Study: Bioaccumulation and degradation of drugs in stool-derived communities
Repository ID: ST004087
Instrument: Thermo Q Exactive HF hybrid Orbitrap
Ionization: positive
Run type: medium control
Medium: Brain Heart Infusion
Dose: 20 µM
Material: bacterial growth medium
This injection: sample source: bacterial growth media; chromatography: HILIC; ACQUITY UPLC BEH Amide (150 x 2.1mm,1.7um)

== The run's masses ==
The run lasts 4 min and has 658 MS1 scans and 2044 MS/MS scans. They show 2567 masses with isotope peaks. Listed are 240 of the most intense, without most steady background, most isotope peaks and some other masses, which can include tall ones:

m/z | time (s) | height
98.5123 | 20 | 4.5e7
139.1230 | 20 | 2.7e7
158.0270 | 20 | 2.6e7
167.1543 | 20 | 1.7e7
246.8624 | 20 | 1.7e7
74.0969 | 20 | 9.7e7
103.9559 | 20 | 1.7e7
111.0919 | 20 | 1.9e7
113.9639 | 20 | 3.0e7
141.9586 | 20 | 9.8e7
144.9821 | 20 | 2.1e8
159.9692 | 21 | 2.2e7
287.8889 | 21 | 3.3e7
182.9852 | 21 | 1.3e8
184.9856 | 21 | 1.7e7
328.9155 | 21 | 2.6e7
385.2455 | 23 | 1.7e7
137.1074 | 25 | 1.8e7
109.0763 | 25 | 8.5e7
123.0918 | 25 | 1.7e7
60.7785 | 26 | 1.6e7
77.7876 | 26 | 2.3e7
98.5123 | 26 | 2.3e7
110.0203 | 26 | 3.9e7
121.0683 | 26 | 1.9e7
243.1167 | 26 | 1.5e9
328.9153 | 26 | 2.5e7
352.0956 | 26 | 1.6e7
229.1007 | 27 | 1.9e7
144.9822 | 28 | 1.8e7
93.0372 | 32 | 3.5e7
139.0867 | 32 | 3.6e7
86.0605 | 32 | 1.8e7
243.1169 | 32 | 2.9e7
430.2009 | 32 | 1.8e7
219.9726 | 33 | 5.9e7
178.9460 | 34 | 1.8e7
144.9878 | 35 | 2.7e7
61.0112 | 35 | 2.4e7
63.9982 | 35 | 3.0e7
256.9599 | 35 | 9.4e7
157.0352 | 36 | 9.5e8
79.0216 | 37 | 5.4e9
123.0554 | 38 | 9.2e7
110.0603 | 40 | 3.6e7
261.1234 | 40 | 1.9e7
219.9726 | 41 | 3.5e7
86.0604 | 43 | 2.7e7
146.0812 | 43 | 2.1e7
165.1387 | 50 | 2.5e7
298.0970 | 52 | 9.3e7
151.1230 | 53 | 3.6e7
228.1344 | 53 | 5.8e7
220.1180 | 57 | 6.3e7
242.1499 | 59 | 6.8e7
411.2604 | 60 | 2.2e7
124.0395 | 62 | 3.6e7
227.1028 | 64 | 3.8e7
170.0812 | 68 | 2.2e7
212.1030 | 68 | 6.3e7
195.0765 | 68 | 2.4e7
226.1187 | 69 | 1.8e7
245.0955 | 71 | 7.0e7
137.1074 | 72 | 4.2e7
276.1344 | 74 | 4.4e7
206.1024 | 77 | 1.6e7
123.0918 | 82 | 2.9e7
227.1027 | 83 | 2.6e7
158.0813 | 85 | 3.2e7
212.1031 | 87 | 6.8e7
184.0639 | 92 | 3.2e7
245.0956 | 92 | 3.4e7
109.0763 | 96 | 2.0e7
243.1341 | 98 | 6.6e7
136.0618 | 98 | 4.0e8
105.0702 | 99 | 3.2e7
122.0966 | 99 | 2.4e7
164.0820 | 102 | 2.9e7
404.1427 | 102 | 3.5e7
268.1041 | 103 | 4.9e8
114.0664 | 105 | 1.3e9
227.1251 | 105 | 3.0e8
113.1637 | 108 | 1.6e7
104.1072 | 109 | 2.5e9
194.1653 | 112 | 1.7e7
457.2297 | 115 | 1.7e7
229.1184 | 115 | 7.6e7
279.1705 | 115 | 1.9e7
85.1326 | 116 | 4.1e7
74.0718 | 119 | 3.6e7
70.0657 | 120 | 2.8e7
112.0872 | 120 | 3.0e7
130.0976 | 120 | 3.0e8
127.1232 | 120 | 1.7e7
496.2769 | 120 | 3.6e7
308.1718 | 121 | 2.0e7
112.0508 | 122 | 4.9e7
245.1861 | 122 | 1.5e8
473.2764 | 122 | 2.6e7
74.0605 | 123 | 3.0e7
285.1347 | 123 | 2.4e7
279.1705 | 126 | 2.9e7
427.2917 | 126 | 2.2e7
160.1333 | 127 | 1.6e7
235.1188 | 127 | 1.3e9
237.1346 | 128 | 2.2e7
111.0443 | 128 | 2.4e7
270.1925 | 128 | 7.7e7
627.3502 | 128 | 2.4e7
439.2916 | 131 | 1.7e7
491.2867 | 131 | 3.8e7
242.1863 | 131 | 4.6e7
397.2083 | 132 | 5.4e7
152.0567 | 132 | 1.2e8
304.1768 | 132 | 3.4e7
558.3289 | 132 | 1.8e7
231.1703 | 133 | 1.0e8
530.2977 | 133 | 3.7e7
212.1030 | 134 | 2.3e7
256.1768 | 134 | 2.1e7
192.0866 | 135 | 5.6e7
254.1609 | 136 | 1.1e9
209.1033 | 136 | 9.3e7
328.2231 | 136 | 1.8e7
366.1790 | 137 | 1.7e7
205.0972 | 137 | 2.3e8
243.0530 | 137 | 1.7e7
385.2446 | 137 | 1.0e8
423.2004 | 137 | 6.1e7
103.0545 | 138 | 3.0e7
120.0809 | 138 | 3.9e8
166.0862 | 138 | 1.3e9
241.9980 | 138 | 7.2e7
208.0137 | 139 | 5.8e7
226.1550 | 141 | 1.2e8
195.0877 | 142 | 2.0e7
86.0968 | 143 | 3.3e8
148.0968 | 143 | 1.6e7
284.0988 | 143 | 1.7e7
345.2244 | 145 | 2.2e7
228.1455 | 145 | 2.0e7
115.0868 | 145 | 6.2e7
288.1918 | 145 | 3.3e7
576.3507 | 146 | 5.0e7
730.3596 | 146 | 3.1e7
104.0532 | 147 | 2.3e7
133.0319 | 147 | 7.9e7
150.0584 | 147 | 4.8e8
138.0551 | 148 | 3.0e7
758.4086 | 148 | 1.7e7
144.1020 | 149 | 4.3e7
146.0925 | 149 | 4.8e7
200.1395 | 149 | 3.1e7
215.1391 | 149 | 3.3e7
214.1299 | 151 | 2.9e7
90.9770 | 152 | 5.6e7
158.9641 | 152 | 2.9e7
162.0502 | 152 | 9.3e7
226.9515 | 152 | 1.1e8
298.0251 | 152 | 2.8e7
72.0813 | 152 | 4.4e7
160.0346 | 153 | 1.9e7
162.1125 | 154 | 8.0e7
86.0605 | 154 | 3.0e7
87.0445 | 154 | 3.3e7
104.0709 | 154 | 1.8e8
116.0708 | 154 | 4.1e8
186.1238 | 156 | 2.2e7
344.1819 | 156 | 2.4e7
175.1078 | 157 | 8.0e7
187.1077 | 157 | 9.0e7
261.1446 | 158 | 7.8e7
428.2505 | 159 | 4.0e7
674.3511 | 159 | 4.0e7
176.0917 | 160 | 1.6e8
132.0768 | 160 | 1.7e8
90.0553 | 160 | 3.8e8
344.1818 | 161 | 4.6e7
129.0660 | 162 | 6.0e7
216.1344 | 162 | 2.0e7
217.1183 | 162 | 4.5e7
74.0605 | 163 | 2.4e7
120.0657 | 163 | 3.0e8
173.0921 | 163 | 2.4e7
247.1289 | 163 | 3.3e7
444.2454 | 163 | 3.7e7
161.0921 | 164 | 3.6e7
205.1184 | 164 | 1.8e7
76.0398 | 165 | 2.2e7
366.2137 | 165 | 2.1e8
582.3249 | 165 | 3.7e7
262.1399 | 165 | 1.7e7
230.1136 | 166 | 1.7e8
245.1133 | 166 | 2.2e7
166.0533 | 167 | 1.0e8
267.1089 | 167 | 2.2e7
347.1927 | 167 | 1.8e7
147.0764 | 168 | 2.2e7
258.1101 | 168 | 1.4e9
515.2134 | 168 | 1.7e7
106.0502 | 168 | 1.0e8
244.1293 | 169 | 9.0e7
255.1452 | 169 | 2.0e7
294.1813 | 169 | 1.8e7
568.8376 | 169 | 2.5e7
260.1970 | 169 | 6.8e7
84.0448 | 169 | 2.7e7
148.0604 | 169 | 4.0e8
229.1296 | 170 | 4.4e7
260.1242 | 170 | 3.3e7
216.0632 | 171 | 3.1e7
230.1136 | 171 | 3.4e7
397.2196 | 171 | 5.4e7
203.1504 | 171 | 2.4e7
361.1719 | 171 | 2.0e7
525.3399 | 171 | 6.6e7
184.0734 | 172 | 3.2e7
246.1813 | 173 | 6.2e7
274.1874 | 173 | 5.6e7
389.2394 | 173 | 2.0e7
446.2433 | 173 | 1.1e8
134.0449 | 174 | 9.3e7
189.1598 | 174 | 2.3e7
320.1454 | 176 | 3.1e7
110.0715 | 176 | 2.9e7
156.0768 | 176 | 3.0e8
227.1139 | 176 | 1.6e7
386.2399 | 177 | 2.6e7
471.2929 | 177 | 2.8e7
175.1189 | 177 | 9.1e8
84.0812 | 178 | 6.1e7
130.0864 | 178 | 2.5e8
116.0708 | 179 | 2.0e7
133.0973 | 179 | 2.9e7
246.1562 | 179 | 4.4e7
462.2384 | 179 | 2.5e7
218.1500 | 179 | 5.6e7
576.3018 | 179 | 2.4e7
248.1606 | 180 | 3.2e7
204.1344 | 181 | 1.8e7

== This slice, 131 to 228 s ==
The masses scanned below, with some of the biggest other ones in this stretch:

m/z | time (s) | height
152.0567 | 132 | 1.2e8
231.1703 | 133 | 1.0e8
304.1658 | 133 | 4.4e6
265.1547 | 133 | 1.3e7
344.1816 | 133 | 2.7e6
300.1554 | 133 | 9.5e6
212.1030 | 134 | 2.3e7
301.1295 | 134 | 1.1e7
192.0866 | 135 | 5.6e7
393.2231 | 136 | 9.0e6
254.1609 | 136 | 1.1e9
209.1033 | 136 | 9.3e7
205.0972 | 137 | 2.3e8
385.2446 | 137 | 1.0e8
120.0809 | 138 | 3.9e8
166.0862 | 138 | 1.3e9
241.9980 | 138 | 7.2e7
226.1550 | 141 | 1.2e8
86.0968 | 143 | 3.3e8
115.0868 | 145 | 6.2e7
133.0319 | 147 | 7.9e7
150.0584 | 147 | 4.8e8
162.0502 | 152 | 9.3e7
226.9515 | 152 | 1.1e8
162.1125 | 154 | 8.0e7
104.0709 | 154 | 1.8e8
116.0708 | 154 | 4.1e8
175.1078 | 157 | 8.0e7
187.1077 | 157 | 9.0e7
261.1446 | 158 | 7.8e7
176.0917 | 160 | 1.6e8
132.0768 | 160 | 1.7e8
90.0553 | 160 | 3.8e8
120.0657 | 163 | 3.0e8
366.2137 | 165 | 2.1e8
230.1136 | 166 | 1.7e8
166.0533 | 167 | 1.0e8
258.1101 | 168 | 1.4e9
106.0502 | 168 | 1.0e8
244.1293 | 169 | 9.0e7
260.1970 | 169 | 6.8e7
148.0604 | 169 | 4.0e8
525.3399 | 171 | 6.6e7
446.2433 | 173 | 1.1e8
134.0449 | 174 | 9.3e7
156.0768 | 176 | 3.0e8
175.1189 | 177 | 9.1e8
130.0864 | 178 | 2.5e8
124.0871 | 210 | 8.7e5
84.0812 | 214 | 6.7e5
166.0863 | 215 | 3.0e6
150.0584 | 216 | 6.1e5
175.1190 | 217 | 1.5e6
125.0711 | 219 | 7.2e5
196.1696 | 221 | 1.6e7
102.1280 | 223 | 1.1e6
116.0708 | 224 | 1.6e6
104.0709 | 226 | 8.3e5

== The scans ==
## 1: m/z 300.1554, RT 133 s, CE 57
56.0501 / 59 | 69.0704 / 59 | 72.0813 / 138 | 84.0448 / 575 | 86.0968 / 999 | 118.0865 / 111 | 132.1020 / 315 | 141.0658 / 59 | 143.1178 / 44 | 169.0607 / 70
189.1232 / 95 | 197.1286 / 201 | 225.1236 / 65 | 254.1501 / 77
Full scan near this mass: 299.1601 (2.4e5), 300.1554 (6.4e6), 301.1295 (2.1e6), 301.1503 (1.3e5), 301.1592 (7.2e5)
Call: Ion formula C13H22N3O5+; adduct and structure open. (p = 1.00).
Peak assignments: 254.1501: C12H20N3O3+ (CH2O2 lost); 225.1236: C11H17N2O3+ (C2H5NO2 lost); 197.1286: C10H17N2O2+; 189.1232: C8H17N2O3+; 169.0607: C7H9N2O3+; 143.1178: C7H15N2O+; 141.0658: C6H9N2O2+; 132.1020: C6H14NO2+; 118.0865: C5H12NO2+; 86.0968: C5H12N+; 84.0448: C4H6NO+; 72.0813: C4H10N+; 69.0704: C5H9+; 56.0501: C3H6N+

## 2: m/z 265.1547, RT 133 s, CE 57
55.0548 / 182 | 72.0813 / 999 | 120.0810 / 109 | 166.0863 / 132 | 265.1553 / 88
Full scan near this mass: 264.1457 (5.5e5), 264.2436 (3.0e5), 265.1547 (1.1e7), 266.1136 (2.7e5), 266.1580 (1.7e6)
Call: [M+H]+ of Valylphenylalanine (C14H20N2O3); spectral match. CC(C)C(N)C(=O)NC(Cc1ccccc1)C(=O)O Stereochemistry is not determined.
Peak assignments: 265.1553: C14H21N2O3+ (precursor); 166.0863: C9H12NO2+ (C5H9NO lost); 120.0810: C8H10N+ phenylalanine immonium; 72.0813: C4H10N+ valine immonium; 55.0548: C4H7+

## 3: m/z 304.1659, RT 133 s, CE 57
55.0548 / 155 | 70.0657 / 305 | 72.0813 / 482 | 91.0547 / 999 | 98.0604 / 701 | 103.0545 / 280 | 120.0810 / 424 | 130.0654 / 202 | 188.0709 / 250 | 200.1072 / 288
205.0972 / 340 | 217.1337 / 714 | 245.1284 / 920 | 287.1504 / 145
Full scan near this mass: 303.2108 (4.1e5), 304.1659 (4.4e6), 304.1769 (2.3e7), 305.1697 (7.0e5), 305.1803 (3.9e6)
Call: Ion formula C16H22N3O3+; adduct and structure open. Another ion of the same compound would help confirm this. (p = 0.92).
Peak assignments: 245.1284: C14H17N2O2+ (C2H5NO lost); 217.1337: C13H17N2O+ (C3H5NO2 lost); 205.0972: C11H13N2O2+ (C5H9NO lost); 200.1072: C13H14NO+; 188.0709: C11H10NO2+; 130.0654: C9H8N+; 120.0810: C8H10N+; 103.0545: C8H7+; 98.0604: C5H8NO+; 91.0547: C7H7+; 72.0813: C4H10N+; 70.0657: C4H8N+; 55.0548: C4H7+

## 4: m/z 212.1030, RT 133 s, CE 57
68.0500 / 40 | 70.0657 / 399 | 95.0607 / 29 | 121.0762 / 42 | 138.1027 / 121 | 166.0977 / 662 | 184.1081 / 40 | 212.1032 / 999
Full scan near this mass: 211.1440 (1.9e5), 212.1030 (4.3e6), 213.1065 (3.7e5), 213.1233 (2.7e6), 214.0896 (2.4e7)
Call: C9H14N3O3+; most likely C9H13N3O3 as [M+H]+. No structure assigned. (p = 0.91).
Peak assignments: 212.1032: C9H14N3O3+ (precursor); 184.1081: C8H14N3O2+ (CO lost); 166.0977: C8H12N3O+ (CH2O2 lost); 138.1027: C7H12N3+ (C2H2O3 lost); 121.0762: C7H9N2+ (C2H5NO3 lost); 95.0607: C5H7N2+; 70.0657: C4H8N+; 68.0500: C4H6N+

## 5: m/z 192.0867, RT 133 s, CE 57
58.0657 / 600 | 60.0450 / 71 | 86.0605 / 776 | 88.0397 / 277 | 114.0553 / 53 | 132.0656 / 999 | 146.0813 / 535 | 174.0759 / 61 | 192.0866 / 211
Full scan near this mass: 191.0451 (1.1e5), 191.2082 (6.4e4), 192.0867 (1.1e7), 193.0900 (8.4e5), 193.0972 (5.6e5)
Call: C7H14NO5+; most likely C7H13NO5 as [M+H]+. No structure assigned. (p = 1.00). Class: Carboxylic acids and derivatives.
Peak assignments: 192.0866: C7H14NO5+ (precursor); 174.0759: C7H12NO4+ (H2O lost); 146.0813: C6H12NO3+ (CH2O2 lost); 132.0656: C5H10NO3+ (C2H4O2 lost); 114.0553: C5H8NO2+ (C2H6O3 lost); 88.0397: C3H6NO2+; 86.0605: C4H8NO+; 60.0450: C2H6NO+; 58.0657: C3H8N+
Candidates for C7H13NO5 [M+H]+, with the chance of each: CC(CC(=O)O)NC(CO)C(=O)O, p=21%; COC(=O)C(C)NC(CO)C(=O)O (in silico), p=6%; other, p=73%

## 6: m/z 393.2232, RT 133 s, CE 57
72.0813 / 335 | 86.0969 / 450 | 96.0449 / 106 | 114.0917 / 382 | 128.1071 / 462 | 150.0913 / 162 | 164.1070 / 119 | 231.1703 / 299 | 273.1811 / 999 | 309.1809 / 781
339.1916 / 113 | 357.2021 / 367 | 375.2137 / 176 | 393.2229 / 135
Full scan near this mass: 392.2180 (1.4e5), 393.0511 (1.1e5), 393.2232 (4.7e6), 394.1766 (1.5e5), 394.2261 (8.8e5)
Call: C17H33N2O8+; most likely C17H32N2O8 as [M+H]+. No structure assigned. (p = 0.92).
Peak assignments: 393.2229: C17H33N2O8+ (precursor); 375.2137: C17H31N2O7+ (H2O lost); 357.2021: C17H29N2O6+ (2 H2O lost); 339.1916: C17H27N2O5+ (3 H2O lost); 309.1809: C16H25N2O4+; 273.1811: C13H25N2O4+; 231.1703: C11H23N2O3+; 164.1070: C10H14NO+; 150.0913: C9H12NO+; 128.1071: C7H14NO+; 114.0917: C6H12NO+; 96.0449: C5H6NO+; 86.0969: C5H12N+; 72.0813: C4H10N+

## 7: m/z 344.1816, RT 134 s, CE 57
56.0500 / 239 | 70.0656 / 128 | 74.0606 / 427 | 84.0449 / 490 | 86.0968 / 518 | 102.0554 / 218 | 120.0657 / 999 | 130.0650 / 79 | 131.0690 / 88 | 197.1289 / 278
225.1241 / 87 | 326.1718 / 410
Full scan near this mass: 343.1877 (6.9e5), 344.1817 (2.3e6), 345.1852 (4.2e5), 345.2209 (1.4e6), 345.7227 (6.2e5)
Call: Ion formula C15H26N3O6+; adduct and structure open. (p = 1.00).
Peak assignments: 326.1718: C15H24N3O5+ (H2O lost); 225.1241: C11H17N2O3+; 197.1289: C10H17N2O2+; 130.0650: C9H8N+; 120.0657: C4H10NO3+; 102.0554: C4H8NO2+; 86.0968: C5H12N+; 84.0449: C4H6NO+; 74.0606: C3H8NO+; 70.0656: C4H8N+; 56.0500: C3H6N+

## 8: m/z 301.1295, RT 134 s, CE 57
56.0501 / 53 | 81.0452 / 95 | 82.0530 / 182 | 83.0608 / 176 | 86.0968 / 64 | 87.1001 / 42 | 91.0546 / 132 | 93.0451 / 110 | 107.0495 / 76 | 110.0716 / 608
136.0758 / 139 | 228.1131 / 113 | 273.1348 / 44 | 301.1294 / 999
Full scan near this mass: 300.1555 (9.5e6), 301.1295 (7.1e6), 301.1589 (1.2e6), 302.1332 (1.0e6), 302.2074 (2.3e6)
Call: C15H17N4O3+; most likely C15H16N4O3 as [M+H]+. No structure assigned. (p = 0.91).
Peak assignments: 301.1294: C15H17N4O3+ (precursor); 273.1348: C14H17N4O2+ (CO lost); 228.1131: C13H14N3O+ (C2H3NO2 lost); 136.0758: C8H10NO+; 110.0716: C5H8N3+; 107.0495: C7H7O+; 93.0451: C5H5N2+; 91.0546: C7H7+; 86.0968: C5H12N+; 83.0608: C4H7N2+; 81.0452: C4H5N2+; 56.0501: C3H6N+
Candidates, with the chance of each: O=C1NC(Cc2cnc[nH]2)C(=O)NC1Cc1ccc(O)cc1 as [M+H]+ (in silico), p=19%; YH dipeptide, NC(Cc1ccc(O)cc1)C(=O)NC(Cc1cnc[nH]1)C(=O)O as [M+H-H2O]+, p=5%; other, p=76%

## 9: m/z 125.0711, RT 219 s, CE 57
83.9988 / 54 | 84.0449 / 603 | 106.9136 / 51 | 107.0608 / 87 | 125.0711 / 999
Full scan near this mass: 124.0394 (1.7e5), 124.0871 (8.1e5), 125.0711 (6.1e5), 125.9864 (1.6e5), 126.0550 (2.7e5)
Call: Ion formula C6H9N2O+; adduct and structure open. (p = 0.98).
Peak assignments: 125.0711: C6H9N2O+ (precursor); 107.0608: C6H7N2+ (H2O lost); 84.0449: C4H6NO+ (C2H3N lost)

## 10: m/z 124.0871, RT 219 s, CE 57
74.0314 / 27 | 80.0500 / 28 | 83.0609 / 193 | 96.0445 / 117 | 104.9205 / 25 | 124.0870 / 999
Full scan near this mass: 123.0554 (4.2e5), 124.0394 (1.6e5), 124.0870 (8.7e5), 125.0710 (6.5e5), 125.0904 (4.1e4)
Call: Ion formula C6H10N3+; adduct and structure open. (p = 0.98).
Peak assignments: 124.0870: C6H10N3+ (precursor); 83.0609: C4H7N2+ (C2H3N lost); 80.0500: C5H6N+ (CH4N2 lost)

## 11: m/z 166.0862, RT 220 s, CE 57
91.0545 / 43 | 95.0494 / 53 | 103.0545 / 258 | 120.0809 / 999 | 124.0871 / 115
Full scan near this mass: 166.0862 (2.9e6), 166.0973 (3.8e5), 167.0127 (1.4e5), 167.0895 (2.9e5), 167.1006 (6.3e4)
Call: [M+H]+ of Phenylalanine (C9H11NO2); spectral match. NC(Cc1ccccc1)C(=O)O.
Peak assignments: 120.0809: C8H10N+ (CH2O2 lost); 103.0545: C8H7+ (CH5NO2 lost); 95.0494: C6H7O+ (C3H5NO lost); 91.0545: C7H7+ (C2H5NO2 lost)

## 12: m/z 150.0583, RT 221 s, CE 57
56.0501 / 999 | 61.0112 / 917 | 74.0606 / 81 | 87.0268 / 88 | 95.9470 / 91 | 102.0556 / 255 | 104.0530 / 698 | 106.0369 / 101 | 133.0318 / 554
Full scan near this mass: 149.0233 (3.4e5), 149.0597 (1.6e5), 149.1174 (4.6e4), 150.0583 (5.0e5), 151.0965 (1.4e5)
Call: Level 2: Methionine | C5H11NO2S | [M+H]+ | CSCCC(N)C(=O)O.
Peak assignments: 133.0318: C5H9O2S+ (NH3 lost); 104.0530: C4H10NS+ (CH2O2 lost); 102.0556: C4H8NO2+ (CH4S lost); 87.0268: C4H7S+ (CH5NO2 lost); 74.0606: C3H8NO+ (C2H4OS lost); 61.0112: C2H5S+ (C3H7NO2 lost); 56.0501: C3H6N+ (C2H6O2S lost)

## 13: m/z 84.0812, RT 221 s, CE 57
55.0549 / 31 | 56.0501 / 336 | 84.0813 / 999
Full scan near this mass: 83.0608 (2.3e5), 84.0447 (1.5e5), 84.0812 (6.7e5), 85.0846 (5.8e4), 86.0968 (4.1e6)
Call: Ion formula C5H10N+; adduct and structure open. (p = 1.00).
Peak assignments: 84.0813: C5H10N+ (precursor); 56.0501: C3H6N+ (C2H4 lost); 55.0549: C4H7+ (CH3N lost)

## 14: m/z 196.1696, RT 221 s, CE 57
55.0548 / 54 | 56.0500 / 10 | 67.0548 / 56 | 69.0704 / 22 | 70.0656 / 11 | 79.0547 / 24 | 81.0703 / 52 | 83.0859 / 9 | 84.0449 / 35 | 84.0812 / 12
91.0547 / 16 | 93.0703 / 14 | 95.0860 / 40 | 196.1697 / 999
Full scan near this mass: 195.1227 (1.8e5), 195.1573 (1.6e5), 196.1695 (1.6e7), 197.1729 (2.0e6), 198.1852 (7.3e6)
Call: C12H22NO+; most likely C12H21NO as [M+H]+. No structure assigned. (p = 0.74).
Peak assignments: 196.1697: C12H22NO+ (precursor); 95.0860: C7H11+; 93.0703: C7H9+; 91.0547: C7H7+; 84.0812: C5H10N+; 84.0449: C4H6NO+; 83.0859: C6H11+; 81.0703: C6H9+; 79.0547: C6H7+; 70.0656: C4H8N+; 69.0704: C5H9+; 67.0548: C5H7+; 56.0500: C3H6N+; 55.0548: C4H7+
Candidates for C12H21NO [M+H]+, with the chance of each: 5-[(E)-oct-1-enyl]pyrrolidin-2-one, CCCCCCC=CC1CCC(=O)N1, p=16%; other, p=84%

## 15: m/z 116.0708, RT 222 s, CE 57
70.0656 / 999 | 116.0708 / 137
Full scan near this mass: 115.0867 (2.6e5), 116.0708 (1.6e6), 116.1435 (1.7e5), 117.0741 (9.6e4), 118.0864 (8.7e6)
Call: Ion formula C5H10NO2+; adduct and structure open. May be an in-source fragment. (p = 1.00).
Peak assignments: 116.0708: C5H10NO2+ (precursor); 70.0656: C4H8N+ (CH2O2 lost)

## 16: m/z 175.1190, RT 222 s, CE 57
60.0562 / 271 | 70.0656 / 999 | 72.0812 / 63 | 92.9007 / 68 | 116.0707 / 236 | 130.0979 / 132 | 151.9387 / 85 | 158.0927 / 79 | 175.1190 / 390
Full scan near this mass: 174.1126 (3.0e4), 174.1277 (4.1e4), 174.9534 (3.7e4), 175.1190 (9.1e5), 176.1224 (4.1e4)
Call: [M+H]+, C6H14N4O2, N=C(N)NCCCC(N)C(=O)O, Arginine [level 2].
Peak assignments: 175.1190: C6H15N4O2+ (precursor); 158.0927: C6H12N3O2+ (NH3 lost); 130.0979: C5H12N3O+ (CH3NO lost); 116.0707: C5H10NO2+ (CH5N3 lost); 72.0812: C4H10N+; 70.0656: C4H8N+

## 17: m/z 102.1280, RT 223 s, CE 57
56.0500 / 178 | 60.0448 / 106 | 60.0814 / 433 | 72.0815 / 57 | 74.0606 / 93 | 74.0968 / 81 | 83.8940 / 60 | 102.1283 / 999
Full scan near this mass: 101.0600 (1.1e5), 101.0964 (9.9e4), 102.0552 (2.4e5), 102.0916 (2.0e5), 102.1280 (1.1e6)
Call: Ion formula C6H16N+; adduct and structure open. (p = 0.99).
Peak assignments: 102.1283: C6H16N+ (precursor); 74.0968: C4H12N+ (C2H4 lost); 72.0815: C4H10N+ (C2H6 lost); 60.0814: C3H10N+ (C3H6 lost)

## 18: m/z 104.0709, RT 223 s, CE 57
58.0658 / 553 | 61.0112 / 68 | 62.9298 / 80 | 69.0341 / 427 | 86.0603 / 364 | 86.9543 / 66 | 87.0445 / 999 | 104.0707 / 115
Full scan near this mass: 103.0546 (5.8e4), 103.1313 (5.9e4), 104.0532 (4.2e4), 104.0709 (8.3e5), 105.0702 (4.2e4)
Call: C4H10NO2+; most likely C4H9NO2 as [M+H]+. No structure assigned. (p = 0.93).
Peak assignments: 104.0707: C4H10NO2+ (precursor); 87.0445: C4H7O2+ (NH3 lost); 86.0603: C4H8NO+ (H2O lost); 69.0341: C4H5O+ (H2O + NH3 lost); 58.0658: C3H8N+ (CH2O2 lost)
Candidates for C4H9NO2 [M+H]+, with the chance of each: gamma-Aminobutyric acid, NCCCC(=O)O, p=44%; other, p=56%

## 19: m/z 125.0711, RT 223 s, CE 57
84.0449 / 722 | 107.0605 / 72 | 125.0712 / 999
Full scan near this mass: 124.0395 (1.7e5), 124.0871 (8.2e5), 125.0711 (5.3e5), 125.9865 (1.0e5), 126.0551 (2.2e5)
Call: Ion formula C6H9N2O+; adduct and structure open. (p = 0.98).
Peak assignments: 125.0712: C6H9N2O+ (precursor); 107.0605: C6H7N2+ (H2O lost); 84.0449: C4H6NO+ (C2H3N lost)

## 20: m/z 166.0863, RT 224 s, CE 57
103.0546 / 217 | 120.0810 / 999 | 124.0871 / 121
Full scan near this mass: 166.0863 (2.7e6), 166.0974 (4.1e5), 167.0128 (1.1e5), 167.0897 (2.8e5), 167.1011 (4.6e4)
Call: Level 2: Phenylalanine | C9H11NO2 | [M+H]+ | NC(Cc1ccccc1)C(=O)O Isomers are not excluded.
Peak assignments: 120.0810: C8H10N+ (CH2O2 lost); 103.0546: C8H7+ (CH5NO2 lost)

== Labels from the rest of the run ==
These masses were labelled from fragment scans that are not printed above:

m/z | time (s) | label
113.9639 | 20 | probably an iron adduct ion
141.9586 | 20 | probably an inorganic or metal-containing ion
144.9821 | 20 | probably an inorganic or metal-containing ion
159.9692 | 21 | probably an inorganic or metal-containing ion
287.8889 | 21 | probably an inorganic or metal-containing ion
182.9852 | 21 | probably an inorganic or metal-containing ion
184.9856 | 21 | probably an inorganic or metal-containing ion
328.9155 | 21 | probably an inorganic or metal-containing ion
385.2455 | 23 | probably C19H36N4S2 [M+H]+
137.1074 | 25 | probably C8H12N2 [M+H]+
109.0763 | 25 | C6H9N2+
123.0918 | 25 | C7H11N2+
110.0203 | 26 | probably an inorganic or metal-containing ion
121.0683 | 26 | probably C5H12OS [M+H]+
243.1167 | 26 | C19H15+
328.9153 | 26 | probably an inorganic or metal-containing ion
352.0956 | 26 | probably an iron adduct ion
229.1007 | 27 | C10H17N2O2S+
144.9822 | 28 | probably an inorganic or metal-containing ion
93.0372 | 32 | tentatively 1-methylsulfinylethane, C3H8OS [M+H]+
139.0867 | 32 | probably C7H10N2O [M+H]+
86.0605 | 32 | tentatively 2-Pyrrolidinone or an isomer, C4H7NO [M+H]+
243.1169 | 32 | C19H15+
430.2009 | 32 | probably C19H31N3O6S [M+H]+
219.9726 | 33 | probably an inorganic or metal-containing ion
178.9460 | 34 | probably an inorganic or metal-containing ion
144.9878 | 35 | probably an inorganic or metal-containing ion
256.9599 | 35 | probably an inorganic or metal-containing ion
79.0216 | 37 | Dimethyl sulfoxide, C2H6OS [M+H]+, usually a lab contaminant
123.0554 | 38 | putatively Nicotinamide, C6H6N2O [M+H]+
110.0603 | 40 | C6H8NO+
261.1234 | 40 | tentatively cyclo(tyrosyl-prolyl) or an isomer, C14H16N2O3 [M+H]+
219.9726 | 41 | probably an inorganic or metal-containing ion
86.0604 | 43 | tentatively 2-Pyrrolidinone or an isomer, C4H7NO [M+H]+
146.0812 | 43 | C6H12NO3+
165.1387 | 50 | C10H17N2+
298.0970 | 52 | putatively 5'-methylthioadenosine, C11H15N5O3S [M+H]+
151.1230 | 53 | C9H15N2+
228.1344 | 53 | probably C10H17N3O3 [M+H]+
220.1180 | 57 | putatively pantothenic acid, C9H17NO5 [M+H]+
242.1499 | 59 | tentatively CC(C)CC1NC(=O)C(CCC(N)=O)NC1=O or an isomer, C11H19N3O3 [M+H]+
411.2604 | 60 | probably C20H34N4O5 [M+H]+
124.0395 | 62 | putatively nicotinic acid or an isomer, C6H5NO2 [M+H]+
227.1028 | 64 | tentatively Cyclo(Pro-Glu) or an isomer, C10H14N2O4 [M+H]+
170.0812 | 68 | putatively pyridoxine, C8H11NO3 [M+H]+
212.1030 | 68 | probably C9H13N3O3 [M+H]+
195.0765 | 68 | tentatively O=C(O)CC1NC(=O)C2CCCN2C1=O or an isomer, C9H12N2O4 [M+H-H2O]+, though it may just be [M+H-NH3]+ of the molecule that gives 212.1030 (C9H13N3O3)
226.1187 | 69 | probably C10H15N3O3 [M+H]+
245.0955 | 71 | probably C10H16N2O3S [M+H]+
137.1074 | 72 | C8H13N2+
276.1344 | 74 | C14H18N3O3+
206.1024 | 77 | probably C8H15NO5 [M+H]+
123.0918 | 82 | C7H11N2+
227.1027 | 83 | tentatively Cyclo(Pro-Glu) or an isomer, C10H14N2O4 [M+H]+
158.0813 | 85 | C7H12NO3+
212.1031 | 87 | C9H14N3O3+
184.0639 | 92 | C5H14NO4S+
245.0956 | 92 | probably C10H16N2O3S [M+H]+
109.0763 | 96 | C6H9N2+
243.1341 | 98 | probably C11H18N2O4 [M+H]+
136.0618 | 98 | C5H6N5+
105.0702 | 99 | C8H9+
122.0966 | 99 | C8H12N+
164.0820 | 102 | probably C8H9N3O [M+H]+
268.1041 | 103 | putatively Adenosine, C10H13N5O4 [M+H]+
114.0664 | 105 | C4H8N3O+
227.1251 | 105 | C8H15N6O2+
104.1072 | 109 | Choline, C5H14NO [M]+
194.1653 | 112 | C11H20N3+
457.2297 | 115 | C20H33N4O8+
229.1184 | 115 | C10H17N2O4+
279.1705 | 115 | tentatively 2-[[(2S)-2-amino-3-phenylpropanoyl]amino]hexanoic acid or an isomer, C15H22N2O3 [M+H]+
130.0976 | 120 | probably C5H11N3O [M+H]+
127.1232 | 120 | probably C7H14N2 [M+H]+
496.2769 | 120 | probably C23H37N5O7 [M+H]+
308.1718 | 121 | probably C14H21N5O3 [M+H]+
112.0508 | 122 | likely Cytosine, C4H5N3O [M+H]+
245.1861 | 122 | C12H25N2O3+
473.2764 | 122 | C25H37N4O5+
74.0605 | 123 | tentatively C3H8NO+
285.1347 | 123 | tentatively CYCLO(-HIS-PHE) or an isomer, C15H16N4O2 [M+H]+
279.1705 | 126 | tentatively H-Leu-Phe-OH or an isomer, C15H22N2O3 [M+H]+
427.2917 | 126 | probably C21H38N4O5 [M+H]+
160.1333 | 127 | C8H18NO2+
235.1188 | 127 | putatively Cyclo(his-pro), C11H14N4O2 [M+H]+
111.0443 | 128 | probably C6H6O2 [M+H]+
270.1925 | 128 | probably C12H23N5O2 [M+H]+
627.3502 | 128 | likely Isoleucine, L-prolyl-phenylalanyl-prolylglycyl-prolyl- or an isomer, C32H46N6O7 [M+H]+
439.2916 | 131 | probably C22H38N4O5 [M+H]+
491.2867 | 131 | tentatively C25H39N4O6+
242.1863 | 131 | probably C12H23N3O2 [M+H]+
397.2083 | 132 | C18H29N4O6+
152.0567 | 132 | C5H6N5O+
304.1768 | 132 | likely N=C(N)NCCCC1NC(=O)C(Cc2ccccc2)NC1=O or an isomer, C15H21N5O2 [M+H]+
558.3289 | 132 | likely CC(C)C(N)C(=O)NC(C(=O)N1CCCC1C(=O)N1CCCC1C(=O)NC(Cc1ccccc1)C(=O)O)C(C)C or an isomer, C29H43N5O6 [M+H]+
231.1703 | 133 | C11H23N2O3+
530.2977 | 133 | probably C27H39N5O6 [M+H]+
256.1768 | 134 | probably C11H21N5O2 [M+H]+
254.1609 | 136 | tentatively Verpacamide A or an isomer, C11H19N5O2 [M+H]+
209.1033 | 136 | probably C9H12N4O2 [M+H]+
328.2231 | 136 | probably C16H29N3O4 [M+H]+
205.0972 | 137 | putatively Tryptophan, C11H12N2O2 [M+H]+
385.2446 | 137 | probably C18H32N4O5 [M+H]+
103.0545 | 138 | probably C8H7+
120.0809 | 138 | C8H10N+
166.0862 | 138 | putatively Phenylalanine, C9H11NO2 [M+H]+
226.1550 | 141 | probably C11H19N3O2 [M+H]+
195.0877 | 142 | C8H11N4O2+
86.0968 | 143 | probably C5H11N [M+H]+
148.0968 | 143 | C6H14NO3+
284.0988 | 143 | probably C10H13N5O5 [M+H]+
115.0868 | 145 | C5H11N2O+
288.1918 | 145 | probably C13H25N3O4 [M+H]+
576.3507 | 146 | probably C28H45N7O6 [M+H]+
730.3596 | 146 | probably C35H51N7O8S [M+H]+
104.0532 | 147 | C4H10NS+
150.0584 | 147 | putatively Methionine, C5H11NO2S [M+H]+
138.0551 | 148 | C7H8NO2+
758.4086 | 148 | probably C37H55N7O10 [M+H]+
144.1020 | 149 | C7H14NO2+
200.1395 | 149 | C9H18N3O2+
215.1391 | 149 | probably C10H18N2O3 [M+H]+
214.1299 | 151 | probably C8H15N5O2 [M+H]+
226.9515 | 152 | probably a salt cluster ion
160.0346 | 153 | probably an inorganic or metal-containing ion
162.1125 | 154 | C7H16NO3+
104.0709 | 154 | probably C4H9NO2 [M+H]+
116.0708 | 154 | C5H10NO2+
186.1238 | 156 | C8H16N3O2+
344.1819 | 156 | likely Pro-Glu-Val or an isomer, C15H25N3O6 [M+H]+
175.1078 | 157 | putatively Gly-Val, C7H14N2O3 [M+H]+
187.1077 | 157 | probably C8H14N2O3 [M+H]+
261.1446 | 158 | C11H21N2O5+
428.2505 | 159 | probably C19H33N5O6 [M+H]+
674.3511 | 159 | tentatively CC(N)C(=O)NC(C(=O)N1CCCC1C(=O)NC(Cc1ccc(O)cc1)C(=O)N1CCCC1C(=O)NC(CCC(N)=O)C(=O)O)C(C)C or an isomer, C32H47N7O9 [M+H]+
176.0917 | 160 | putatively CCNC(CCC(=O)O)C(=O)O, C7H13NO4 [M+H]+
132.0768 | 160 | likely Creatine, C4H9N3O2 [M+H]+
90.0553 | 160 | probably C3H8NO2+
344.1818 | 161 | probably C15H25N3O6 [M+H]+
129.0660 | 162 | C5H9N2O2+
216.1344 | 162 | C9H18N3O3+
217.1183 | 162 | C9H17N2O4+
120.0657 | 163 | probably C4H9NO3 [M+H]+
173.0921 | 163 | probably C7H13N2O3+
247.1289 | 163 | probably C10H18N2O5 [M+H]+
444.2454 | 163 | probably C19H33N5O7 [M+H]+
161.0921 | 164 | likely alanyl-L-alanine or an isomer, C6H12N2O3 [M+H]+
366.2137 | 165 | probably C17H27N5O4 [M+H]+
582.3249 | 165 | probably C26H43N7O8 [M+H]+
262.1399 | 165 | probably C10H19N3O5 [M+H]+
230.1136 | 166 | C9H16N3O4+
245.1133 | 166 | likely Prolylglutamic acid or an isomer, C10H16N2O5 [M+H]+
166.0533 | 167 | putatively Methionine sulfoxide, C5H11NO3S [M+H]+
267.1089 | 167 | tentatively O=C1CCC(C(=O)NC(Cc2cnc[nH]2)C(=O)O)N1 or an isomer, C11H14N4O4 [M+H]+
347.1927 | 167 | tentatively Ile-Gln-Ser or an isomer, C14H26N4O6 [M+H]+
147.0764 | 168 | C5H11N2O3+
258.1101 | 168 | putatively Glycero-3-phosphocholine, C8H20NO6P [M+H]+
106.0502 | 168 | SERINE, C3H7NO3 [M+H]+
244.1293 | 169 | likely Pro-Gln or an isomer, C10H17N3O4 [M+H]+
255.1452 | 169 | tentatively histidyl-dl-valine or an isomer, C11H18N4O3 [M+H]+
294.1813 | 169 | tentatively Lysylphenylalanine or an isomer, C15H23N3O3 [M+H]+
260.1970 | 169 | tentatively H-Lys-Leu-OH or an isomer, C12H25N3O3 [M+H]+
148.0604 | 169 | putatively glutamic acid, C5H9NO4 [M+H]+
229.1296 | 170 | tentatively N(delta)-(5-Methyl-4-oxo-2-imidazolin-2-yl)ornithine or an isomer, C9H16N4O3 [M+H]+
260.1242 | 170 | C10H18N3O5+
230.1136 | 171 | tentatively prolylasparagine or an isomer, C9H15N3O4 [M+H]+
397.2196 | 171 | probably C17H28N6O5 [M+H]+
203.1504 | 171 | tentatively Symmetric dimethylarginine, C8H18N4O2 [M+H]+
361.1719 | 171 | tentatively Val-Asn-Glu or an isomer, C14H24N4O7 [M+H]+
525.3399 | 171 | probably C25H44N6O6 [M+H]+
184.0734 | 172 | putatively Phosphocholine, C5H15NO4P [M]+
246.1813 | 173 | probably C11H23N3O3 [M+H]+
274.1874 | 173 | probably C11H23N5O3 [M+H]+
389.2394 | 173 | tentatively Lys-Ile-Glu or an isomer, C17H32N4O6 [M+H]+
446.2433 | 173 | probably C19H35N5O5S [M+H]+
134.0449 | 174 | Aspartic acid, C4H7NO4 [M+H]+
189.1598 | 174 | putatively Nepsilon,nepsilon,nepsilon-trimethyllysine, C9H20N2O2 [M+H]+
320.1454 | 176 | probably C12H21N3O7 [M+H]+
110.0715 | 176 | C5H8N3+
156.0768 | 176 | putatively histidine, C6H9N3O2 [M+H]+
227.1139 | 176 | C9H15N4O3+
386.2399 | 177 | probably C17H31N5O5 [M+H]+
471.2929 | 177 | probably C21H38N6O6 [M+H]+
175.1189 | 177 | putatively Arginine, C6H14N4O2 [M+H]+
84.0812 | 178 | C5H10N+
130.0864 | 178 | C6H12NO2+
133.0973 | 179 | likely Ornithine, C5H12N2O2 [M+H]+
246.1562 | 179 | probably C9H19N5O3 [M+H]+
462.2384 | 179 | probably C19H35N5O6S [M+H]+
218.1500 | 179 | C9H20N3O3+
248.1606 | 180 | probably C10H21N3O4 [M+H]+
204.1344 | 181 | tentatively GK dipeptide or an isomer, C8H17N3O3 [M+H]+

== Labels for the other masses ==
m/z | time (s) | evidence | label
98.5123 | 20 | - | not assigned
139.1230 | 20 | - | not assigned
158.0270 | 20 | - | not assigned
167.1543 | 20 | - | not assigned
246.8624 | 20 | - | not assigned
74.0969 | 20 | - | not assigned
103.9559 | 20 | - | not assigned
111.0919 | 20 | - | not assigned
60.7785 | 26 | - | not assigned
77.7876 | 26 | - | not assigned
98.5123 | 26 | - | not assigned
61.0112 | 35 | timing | probably [M+H-H2O]+ of the molecule that gives 79.0216 (Dimethyl sulfoxide), usually a lab contaminant
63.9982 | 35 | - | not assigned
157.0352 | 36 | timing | probably [2M+H]+ of the molecule that gives 79.0216 (Dimethyl sulfoxide), usually a lab contaminant
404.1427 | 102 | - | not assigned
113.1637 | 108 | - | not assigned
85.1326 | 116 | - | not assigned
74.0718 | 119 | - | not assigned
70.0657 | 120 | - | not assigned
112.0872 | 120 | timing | probably [M+H-H2O]+ of the molecule that gives 130.0976 (C5H11N3O)
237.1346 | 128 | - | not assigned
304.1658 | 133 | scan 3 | probably C16H22N3O3+
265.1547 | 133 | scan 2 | putatively Valylphenylalanine, C14H20N2O3 [M+H]+
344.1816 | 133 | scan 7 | C15H26N3O6+
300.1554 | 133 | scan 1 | C13H22N3O5+
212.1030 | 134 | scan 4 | probably C9H13N3O3 [M+H]+
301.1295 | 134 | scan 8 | probably C15H16N4O3 [M+H]+
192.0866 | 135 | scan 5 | probably C7H13NO5 [M+H]+
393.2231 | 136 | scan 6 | probably C17H32N2O8 [M+H]+
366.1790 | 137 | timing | probably [M+K]+ of the molecule that gives 328.2231 (C16H29N3O4)
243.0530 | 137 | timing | probably [M+K]+ of the molecule that gives 205.0972 (putatively Tryptophan)
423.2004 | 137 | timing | probably [M+K]+ of the molecule that gives 385.2446 (C18H32N4O5)
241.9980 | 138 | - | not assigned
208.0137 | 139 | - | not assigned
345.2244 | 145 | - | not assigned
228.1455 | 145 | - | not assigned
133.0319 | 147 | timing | probably [M+H-NH3]+ of the molecule that gives 150.0584 (putatively Methionine)
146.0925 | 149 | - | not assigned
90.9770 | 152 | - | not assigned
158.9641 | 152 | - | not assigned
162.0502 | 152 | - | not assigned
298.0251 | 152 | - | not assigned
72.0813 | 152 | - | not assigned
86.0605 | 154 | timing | probably [M+H-H2O]+ of the molecule that gives 104.0709 (C4H9NO2)
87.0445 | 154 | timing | probably [M+H-NH3]+ of the molecule that gives 104.0709 (C4H9NO2)
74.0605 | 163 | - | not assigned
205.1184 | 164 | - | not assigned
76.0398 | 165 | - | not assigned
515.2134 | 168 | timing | probably [2M+H]+ of the molecule that gives 258.1101 (putatively Glycero-3-phosphocholine)
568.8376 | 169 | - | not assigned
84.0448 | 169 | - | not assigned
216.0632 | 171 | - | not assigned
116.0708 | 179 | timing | probably [M+H-NH3]+ of the molecule that gives 133.0973 (likely Ornithine)
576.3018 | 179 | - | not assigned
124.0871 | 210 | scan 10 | C6H10N3+
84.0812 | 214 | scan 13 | C5H10N+
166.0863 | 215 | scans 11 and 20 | putatively Phenylalanine, C9H11NO2 [M+H]+
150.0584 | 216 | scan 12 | putatively Methionine, C5H11NO2S [M+H]+
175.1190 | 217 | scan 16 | putatively Arginine, C6H14N4O2 [M+H]+
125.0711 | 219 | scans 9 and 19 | C6H9N2O+
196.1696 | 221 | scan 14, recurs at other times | probably C12H21NO [M+H]+ (perhaps background, or a peak's tail)
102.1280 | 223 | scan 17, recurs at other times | C6H16N+ (perhaps background, or a peak's tail)
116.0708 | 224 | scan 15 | C5H10NO2+
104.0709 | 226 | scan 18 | probably C4H9NO2 [M+H]+

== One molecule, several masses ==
- At 37 s, 3 masses probably come from one molecule, Dimethyl sulfoxide (C2H6OS), usually a lab contaminant: 79.0216 [M+H]+, 61.0112 [M+H-H2O]+ and 157.0352 [2M+H]+.
- At 120 s, 2 masses probably come from one molecule, C5H11N3O: 130.0976 [M+H]+ and 112.0872 [M+H-H2O]+.
- At 136 s, 2 masses probably come from one molecule, C16H29N3O4: 328.2231 [M+H]+ and 366.1790 [M+K]+.
- At 137 s, 2 masses probably come from one molecule, putatively Tryptophan (C11H12N2O2): 205.0972 [M+H]+ and 243.0530 [M+K]+.
- At 137 s, 2 masses probably come from one molecule, C18H32N4O5: 385.2446 [M+H]+ and 423.2004 [M+K]+.
- At 147 s, 2 masses probably come from one molecule, putatively Methionine (C5H11NO2S): 150.0584 [M+H]+ and 133.0319 [M+H-NH3]+.
- At 154 s, 3 masses probably come from one molecule, C4H9NO2: 104.0709 [M+H]+, 86.0605 [M+H-H2O]+ and 87.0445 [M+H-NH3]+.
- At 168 s, 2 masses probably come from one molecule, putatively Glycero-3-phosphocholine (C8H20NO6P): 258.1101 [M+H]+ and 515.2134 [2M+H]+.
- At 179 s, 2 masses probably come from one molecule, likely Ornithine (C5H12N2O2): 133.0973 [M+H]+ and 116.0708 [M+H-NH3]+.